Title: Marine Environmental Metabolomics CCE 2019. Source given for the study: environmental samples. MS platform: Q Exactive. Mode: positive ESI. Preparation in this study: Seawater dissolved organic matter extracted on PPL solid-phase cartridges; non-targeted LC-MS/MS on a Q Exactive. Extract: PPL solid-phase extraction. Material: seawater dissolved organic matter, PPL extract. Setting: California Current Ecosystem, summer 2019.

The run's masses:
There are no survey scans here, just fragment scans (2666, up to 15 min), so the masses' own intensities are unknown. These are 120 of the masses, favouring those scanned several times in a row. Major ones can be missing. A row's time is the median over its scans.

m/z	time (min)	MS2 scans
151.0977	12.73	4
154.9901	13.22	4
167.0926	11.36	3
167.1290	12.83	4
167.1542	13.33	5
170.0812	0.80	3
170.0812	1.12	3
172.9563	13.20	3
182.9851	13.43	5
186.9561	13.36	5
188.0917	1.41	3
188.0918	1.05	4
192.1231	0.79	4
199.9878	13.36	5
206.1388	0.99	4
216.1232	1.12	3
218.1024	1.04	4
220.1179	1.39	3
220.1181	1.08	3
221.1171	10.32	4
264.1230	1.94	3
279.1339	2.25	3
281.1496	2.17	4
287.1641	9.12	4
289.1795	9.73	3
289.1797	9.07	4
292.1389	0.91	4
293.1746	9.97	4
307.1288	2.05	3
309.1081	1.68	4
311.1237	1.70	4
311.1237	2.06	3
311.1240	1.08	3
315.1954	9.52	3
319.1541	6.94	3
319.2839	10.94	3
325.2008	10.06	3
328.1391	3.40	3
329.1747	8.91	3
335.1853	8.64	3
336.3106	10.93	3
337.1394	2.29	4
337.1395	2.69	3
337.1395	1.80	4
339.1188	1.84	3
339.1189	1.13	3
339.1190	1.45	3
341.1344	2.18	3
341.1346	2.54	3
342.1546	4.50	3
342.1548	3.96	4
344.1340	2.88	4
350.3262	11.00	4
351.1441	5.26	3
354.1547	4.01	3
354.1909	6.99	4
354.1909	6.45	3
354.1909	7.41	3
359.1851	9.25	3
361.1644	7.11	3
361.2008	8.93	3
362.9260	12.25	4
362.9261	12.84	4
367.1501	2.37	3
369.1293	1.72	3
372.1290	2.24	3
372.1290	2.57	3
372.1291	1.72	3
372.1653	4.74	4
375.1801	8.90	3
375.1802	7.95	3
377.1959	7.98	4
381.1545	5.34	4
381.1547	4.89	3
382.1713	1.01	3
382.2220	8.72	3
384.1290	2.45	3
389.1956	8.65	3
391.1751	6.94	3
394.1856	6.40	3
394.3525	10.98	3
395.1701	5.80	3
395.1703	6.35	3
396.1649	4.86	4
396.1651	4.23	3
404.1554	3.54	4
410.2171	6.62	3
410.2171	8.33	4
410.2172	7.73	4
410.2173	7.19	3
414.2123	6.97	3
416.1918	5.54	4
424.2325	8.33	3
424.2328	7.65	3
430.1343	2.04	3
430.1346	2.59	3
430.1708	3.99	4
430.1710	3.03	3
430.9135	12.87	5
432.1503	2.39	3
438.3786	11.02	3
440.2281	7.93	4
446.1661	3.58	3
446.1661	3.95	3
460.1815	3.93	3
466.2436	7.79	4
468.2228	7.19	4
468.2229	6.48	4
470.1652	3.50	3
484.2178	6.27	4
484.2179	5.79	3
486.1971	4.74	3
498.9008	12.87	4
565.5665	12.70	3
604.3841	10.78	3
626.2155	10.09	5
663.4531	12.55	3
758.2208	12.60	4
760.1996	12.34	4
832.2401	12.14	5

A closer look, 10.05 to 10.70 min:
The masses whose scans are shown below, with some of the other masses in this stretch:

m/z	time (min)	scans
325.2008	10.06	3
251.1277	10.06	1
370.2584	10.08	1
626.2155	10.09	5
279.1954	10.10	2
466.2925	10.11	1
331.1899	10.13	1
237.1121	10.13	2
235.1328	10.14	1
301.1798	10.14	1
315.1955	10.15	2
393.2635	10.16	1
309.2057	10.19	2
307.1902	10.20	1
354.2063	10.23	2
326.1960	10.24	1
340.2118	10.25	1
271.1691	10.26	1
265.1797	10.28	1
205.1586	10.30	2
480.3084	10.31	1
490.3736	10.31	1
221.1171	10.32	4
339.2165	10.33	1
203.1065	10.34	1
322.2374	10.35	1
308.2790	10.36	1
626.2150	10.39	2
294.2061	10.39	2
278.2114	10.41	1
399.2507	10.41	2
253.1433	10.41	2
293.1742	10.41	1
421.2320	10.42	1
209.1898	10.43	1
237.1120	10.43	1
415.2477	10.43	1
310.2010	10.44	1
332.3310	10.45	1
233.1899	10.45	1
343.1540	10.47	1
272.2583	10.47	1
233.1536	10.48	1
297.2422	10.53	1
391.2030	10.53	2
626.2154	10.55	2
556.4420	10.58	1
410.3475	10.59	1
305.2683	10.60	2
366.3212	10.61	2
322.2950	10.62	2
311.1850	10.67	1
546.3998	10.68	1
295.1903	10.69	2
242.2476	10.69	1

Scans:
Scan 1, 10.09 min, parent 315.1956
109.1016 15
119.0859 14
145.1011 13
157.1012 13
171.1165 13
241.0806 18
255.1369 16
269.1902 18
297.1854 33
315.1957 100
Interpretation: The ion is C20H27O3+. (p = 0.99).
Peak formulas, by exact mass:
109.1016 C8H13+
119.0859 C9H11+
145.1011 C11H13+
157.1012 C12H13+
171.1165 C13H15+
269.1902 C19H25O+ (CH2O2 lost)
297.1854 C20H25O2+ (H2O lost)
315.1957 C20H27O3+ (precursor)

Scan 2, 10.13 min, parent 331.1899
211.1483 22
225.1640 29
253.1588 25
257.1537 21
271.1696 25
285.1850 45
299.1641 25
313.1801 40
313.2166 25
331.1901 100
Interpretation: The ion is C20H27O4+. (p = 0.99).
Peak formulas, by exact mass:
211.1483 C16H19+
225.1640 C17H21+
253.1588 C18H21O+ (C2H6O3 lost)
257.1537 C17H21O2+ (C3H6O2 lost)
271.1696 C18H23O2+ (C2H4O2 lost)
285.1850 C19H25O2+ (CH2O2 lost)
299.1641 C19H23O3+ (CH4O lost)
313.1801 C20H25O3+ (H2O lost)
331.1901 C20H27O4+ (precursor)

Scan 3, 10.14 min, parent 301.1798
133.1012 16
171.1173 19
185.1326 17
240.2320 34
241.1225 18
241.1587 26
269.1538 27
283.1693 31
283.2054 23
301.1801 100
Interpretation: The ion is C19H25O3+. (p = 1.00).
Peak formulas, by exact mass:
133.1012 C10H13+
171.1173 C13H15+
185.1326 C14H17+
241.1225 C16H17O2+ (C3H8O lost)
241.1587 C17H21O+ (C2H4O2 lost)
269.1538 C18H21O2+ (CH4O lost)
283.1693 C19H23O2+ (H2O lost)
301.1801 C19H25O3+ (precursor)

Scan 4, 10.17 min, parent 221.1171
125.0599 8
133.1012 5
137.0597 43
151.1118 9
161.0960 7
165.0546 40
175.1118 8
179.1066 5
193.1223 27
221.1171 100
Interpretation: The ion is C13H17O3+. (p = 1.00).
Peak formulas, by exact mass:
125.0599 C7H9O2+ (C6H8O lost)
133.1012 C10H13+ (C3H4O3 lost)
137.0597 C8H9O2+ (C5H8O lost)
151.1118 C10H15O+ (C3H2O2 lost)
161.0960 C11H13O+ (C2H4O2 lost)
165.0546 C9H9O3+ (C4H8 lost)
175.1118 C12H15O+ (CH2O2 lost)
179.1066 C11H15O2+ (C2H2O lost)
193.1223 C12H17O2+ (CO lost)
221.1171 C13H17O3+ (precursor)

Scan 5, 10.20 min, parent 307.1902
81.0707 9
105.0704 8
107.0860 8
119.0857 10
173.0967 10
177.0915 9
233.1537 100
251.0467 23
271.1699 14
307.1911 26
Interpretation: The ion is C18H27O4+. (p = 1.00).
Peak formulas, by exact mass:
81.0707 C6H9+
105.0704 C8H9+
107.0860 C8H11+
119.0857 C9H11+
173.0967 C12H13O+
177.0915 C11H13O2+
233.1537 C15H21O2+ (C3H6O2 lost)
271.1699 C18H23O2+ (2 H2O lost)
307.1911 C18H27O4+ (precursor)

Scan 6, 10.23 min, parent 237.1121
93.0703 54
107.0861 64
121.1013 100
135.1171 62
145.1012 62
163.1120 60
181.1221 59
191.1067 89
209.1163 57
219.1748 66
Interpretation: The ion is C13H17O4+. (p = 0.99).
Peak formulas, by exact mass:
93.0703 C7H9+
107.0861 C8H11+
121.1013 C9H13+
135.1171 C10H15+
145.1012 C11H13+ (C2H4O4 lost)
163.1120 C11H15O+ (C2H2O3 lost)
181.1221 C11H17O2+ (C2O2 lost)
191.1067 C12H15O2+ (CH2O2 lost)

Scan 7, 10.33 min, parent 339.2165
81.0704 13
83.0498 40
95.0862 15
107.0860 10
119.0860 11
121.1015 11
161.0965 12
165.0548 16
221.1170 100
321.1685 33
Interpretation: Ion C19H31O5+, likely [M+H]+ of C19H30O5; structure open.

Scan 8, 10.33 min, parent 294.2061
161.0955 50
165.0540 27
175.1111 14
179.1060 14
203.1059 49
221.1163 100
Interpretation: The ion is C17H28NO3+. This scan alone may not settle the call.

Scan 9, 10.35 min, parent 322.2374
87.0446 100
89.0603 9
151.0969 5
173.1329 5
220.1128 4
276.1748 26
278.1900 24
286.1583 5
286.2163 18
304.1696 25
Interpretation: Mass differences fit 2 H2O to 286.2163. Formula candidates: C19H32NO3+, score 0.82. If right, neutral C19H31NO3, [M+H]+. If C19H32NO3+: assigned ions: 173.1329 C13H17+, 87.0446 C4H7O2+.

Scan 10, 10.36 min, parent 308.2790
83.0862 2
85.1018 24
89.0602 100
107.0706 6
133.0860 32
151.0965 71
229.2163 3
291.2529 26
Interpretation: [M+NH4]+ of C16H34O4; a weak lead is 2-[2-(2-decoxyethoxy)ethoxy]ethanol, CCCCCCCCCCOCCOCCOCCO or something close to it. (p = 0.56).
Peak formulas, by exact mass:
85.1018 C6H13+
107.0706 C4H11O3+
151.0965 C6H15O4+
291.2529 C16H35O4+ (NH3 lost)

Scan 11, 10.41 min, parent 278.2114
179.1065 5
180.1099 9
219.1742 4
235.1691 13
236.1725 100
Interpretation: Tentative composition C17H28NO2+. This scan alone may not settle the call.

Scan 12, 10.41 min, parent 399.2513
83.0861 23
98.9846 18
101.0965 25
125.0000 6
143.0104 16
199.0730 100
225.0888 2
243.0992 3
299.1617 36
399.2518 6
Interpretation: Level 2: Tri(butoxyethyl)phosphate | C18H39O7P | [M+H]+ | CCCCOCCOP(=O)(OCCOCCCC)OCCOCCCC. Belongs to Organic phosphoric acids and derivatives.
Peak formulas, by exact mass:
83.0861 C6H11+
98.9846 H4O4P+
101.0965 C6H13O+ from *CCOCCCC
125.0000 C2H6O4P+
143.0104 C2H8O5P+
199.0730 C6H16O5P+
225.0888 C8H18O5P+
243.0992 C8H20O6P+
299.1617 C12H28O6P+ from *OP(=O)(OCCOCCCC)OCCOCCCC
399.2518 C18H40O7P+ (precursor)

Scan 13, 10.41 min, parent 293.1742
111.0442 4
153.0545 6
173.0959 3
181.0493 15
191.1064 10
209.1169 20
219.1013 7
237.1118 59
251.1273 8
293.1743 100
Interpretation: Ion C17H25O4+, likely [M+H]+ of C17H24O4; structure open.

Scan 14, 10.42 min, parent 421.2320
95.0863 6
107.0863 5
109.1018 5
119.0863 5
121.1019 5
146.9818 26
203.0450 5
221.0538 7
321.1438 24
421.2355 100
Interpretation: Elutes with scan 12, and the two masses fit one molecule, C18H39O7P, as [M+H]+ there and [M+Na]+ here. [M+Na]+ of C18H39O7P, probably Tri(butoxyethyl)phosphate, CCCCOCCOP(=O)(OCCOCCCC)OCCOCCCC. (p = 0.78).
Peak formulas, by exact mass:
95.0863 C7H11+
107.0863 C8H11+
109.1018 C8H13+
119.0863 C9H11+
121.1019 C9H13+
146.9818 C2H5NaO4P+
203.0450 C6H13NaO4P+
321.1438 C12H27NaO6P+
421.2355 C18H39NaO7P+ (precursor)
Chance of each structure for C18H39O7P [M+Na]+:
Tri(butoxyethyl)phosphate, CCCCOCCOP(=O)(OCCOCCCC)OCCOCCCC (82%)
tris[2-(2-methylpropoxy)ethyl] phosphate, CC(C)COCCOP(=O)(OCCOCC(C)C)OCCOCC(C)C (7%)
other (11%)

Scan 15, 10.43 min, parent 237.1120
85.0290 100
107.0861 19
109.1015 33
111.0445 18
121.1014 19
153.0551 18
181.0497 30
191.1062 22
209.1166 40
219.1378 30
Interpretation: Ion C13H17O4+, likely [M+H]+ of C13H16O4; structure open. (p = 0.70).
Peak formulas, by exact mass:
85.0290 C4H5O2+
107.0861 C8H11+
109.1015 C8H13+
111.0445 C6H7O2+
121.1014 C9H13+
153.0551 C8H9O3+ (C5H8O lost)
181.0497 C9H9O4+ (C4H8 lost)

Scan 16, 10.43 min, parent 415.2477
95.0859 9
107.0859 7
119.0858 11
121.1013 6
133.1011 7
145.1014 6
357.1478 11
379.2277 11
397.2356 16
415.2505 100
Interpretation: The ion is C25H35O5+. (p = 0.99).
Peak formulas, by exact mass:
95.0859 C7H11+
107.0859 C8H11+
119.0858 C9H11+
121.1013 C9H13+
133.1011 C10H13+
145.1014 C11H13+
379.2277 C25H31O3+ (2 H2O lost)
415.2505 C25H35O5+ (precursor)

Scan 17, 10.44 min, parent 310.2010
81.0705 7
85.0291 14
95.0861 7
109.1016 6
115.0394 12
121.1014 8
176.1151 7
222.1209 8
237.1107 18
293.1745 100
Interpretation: Elutes with scan 13, and together they fit one molecule, C17H24O4, as [M+H]+ there and [M+NH4]+ here. That would make the ion C17H28NO4+.

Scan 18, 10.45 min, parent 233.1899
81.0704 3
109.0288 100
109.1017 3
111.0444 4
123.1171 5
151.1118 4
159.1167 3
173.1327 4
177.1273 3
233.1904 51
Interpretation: The ion is C16H25O+.

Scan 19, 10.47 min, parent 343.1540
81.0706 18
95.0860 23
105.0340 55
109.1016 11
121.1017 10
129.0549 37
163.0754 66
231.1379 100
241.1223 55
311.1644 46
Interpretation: [M+H]+ of C20H22O5; probably Di(propylene glycol) dibenzoate, CC(COCC(C)OC(=O)c1ccccc1)OC(=O)c1ccccc1 or a near isomer. (p = 0.76). Class: Benzene and substituted derivatives.
Peak formulas, by exact mass:
81.0706 C6H9+
95.0860 C7H11+
105.0340 C7H5O+
109.1016 C8H13+
121.1017 C9H13+
129.0549 C6H9O3+
163.0754 C10H11O2+
231.1379 C15H19O2+
241.1223 C16H17O2+
Chance of each structure for C20H22O5 [M+H]+:
Di(propylene glycol) dibenzoate, CC(COCC(C)OC(=O)c1ccccc1)OC(=O)c1ccccc1 (14%)
2-(2-benzoyloxypropoxy)propyl benzoate, CC(COC(=O)c1ccccc1)OCC(C)OC(=O)c1ccccc1 (3%)
1-(1-benzoyloxypropoxy)propyl benzoate, CCC(OC(=O)c1ccccc1)OC(CC)OC(=O)c1ccccc1 (3%)
other (80%)

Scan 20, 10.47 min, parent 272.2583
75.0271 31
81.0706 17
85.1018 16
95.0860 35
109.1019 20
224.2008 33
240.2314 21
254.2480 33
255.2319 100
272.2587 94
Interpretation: [M+H]+ of C16H33NO2; a weak lead is Myristoyl Ethanolamide, CCCCCCCCCCCCCC(=O)NCCO or something close to it. (p = 0.61). Class: Organonitrogen compounds.
Peak formulas, by exact mass:
81.0706 C6H9+
85.1018 C6H13+
95.0860 C7H11+
109.1019 C8H13+
224.2008 C14H26NO+
254.2480 C16H32NO+ (H2O lost)
255.2319 C16H31O2+ (NH3 lost)
272.2587 C16H34NO2+ (precursor)

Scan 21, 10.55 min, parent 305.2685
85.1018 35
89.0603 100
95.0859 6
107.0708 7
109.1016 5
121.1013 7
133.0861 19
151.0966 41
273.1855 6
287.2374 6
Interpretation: [M+H]+ of C17H36O4; a weak lead is 2-[2-(2-undecoxyethoxy)ethoxy]ethanol, CCCCCCCCCCCOCCOCCOCCO or something close to it. (p = 0.68).
Peak formulas, by exact mass:
85.1018 C6H13+
95.0859 C7H11+
107.0708 C4H11O3+
109.1016 C8H13+
121.1013 C9H13+
151.0966 C6H15O4+

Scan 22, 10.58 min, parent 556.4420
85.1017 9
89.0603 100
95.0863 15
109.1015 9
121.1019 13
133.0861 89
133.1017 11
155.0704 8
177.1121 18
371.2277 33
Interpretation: [M+NH4]+ of C28H58O9; probably Octaethylene glycol monododecyl ether, CCCCCCCCCCCCOCCOCCOCCOCCOCCOCCOCCOCCO or a near isomer. (p = 0.71). Class: Organooxygen compounds.
Peak formulas, by exact mass:
85.1017 C6H13+
89.0603 C4H9O2+
95.0863 C7H11+
109.1015 C8H13+
121.1019 C9H13+
133.0861 C6H13O3+
133.1017 C10H13+
155.0704 C8H11O3+
177.1121 C8H17O4+
371.2277 C16H35O9+

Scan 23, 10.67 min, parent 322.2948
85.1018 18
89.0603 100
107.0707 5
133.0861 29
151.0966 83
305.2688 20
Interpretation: Comes out with scan 21, and the two masses fit one molecule, C17H36O4, as [M+H]+ there and [M+NH4]+ here. [M+NH4]+ of C17H36O4; a weak lead is 2-[2-(2-undecoxyethoxy)ethoxy]ethanol, CCCCCCCCCCCOCCOCCOCCO or something close to it. (p = 0.69). Class: Organooxygen compounds.
Peak formulas, by exact mass:
85.1018 C6H13+
107.0707 C4H11O3+
151.0966 C6H15O4+
305.2688 C17H37O4+ (NH3 lost)

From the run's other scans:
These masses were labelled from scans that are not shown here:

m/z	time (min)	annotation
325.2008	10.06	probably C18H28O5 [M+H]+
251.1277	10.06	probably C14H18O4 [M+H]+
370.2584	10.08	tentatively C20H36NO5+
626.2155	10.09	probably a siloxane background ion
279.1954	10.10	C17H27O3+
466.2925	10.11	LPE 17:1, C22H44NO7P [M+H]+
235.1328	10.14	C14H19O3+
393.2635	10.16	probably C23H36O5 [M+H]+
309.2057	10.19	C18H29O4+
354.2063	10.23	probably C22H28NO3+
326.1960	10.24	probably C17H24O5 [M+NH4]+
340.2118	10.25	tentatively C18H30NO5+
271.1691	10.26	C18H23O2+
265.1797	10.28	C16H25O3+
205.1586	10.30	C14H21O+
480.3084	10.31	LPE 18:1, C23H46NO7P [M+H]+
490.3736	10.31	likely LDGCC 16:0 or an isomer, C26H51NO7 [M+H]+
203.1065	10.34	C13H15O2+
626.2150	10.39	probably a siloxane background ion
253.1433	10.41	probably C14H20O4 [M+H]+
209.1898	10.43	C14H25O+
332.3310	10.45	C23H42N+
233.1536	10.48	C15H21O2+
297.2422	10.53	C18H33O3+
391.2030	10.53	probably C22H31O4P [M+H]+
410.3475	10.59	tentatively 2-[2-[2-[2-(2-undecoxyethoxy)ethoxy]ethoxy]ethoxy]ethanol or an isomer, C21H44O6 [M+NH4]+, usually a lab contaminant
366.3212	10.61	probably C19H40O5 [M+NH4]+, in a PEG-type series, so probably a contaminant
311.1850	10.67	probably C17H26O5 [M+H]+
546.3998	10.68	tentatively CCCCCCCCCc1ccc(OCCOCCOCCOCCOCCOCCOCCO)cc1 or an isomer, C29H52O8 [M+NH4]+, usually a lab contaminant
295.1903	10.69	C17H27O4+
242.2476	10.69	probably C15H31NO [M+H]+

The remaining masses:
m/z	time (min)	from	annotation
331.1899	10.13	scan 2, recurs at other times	C20H27O4+ (perhaps background, or a peak's tail)
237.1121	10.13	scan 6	C13H17O4+
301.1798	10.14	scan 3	C19H25O3+
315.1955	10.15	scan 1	C20H27O3+
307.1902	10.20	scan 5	C18H27O4+
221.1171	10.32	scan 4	C13H17O3+
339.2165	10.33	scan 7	probably C19H30O5 [M+H]+
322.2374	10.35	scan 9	unknown
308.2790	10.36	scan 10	tentatively 2-[2-(2-decoxyethoxy)ethoxy]ethanol or an isomer, C16H34O4 [M+NH4]+, usually a lab contaminant
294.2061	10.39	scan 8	probably C17H28NO3+
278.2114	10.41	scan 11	tentatively C17H28NO2+
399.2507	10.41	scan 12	putatively Tri(butoxyethyl)phosphate, C18H39O7P [M+H]+, usually a lab contaminant
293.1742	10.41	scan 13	probably C17H24O4 [M+H]+
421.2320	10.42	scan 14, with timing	probably [M+Na]+ of the molecule that gives 399.2507 (putatively Tri(butoxyethyl)phosphate), usually a lab contaminant
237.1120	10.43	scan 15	probably C13H16O4 [M+H]+
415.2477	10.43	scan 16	C25H35O5+
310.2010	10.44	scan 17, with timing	probably [M+NH4]+ of the molecule that gives 293.1742 (C17H24O4)
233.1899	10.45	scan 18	probably C16H25O+
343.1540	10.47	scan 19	likely Di(propylene glycol) dibenzoate or an isomer, C20H22O5 [M+H]+, usually a lab contaminant
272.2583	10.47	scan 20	tentatively Myristoyl Ethanolamide or an isomer, C16H33NO2 [M+H]+
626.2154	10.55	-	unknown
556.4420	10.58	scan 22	likely Octaethylene glycol monododecyl ether or an isomer, C28H58O9 [M+NH4]+, usually a lab contaminant
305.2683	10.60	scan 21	tentatively 2-[2-(2-undecoxyethoxy)ethoxy]ethanol or an isomer, C17H36O4 [M+H]+, usually a lab contaminant
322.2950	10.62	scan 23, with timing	probably [M+NH4]+ of the molecule that gives 305.2683 (tentatively 2-[2-(2-undecoxyethoxy)ethoxy]ethanol or an isomer), usually a lab contaminant

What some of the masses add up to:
- At 10.41 min, 2 masses probably come from one molecule, putatively Tri(butoxyethyl)phosphate (C18H39O7P), usually a lab contaminant: 399.2507 [M+H]+ and 421.2320 [M+Na]+.
- At 10.41 min, 2 masses probably come from one molecule, C17H24O4: 293.1742 [M+H]+ and 310.2010 [M+NH4]+.
- At 10.60 min, 2 masses probably come from one molecule, tentatively 2-[2-(2-undecoxyethoxy)ethoxy]ethanol or an isomer (C17H36O4), usually a lab contaminant: 305.2683 [M+H]+ and 322.2950 [M+NH4]+.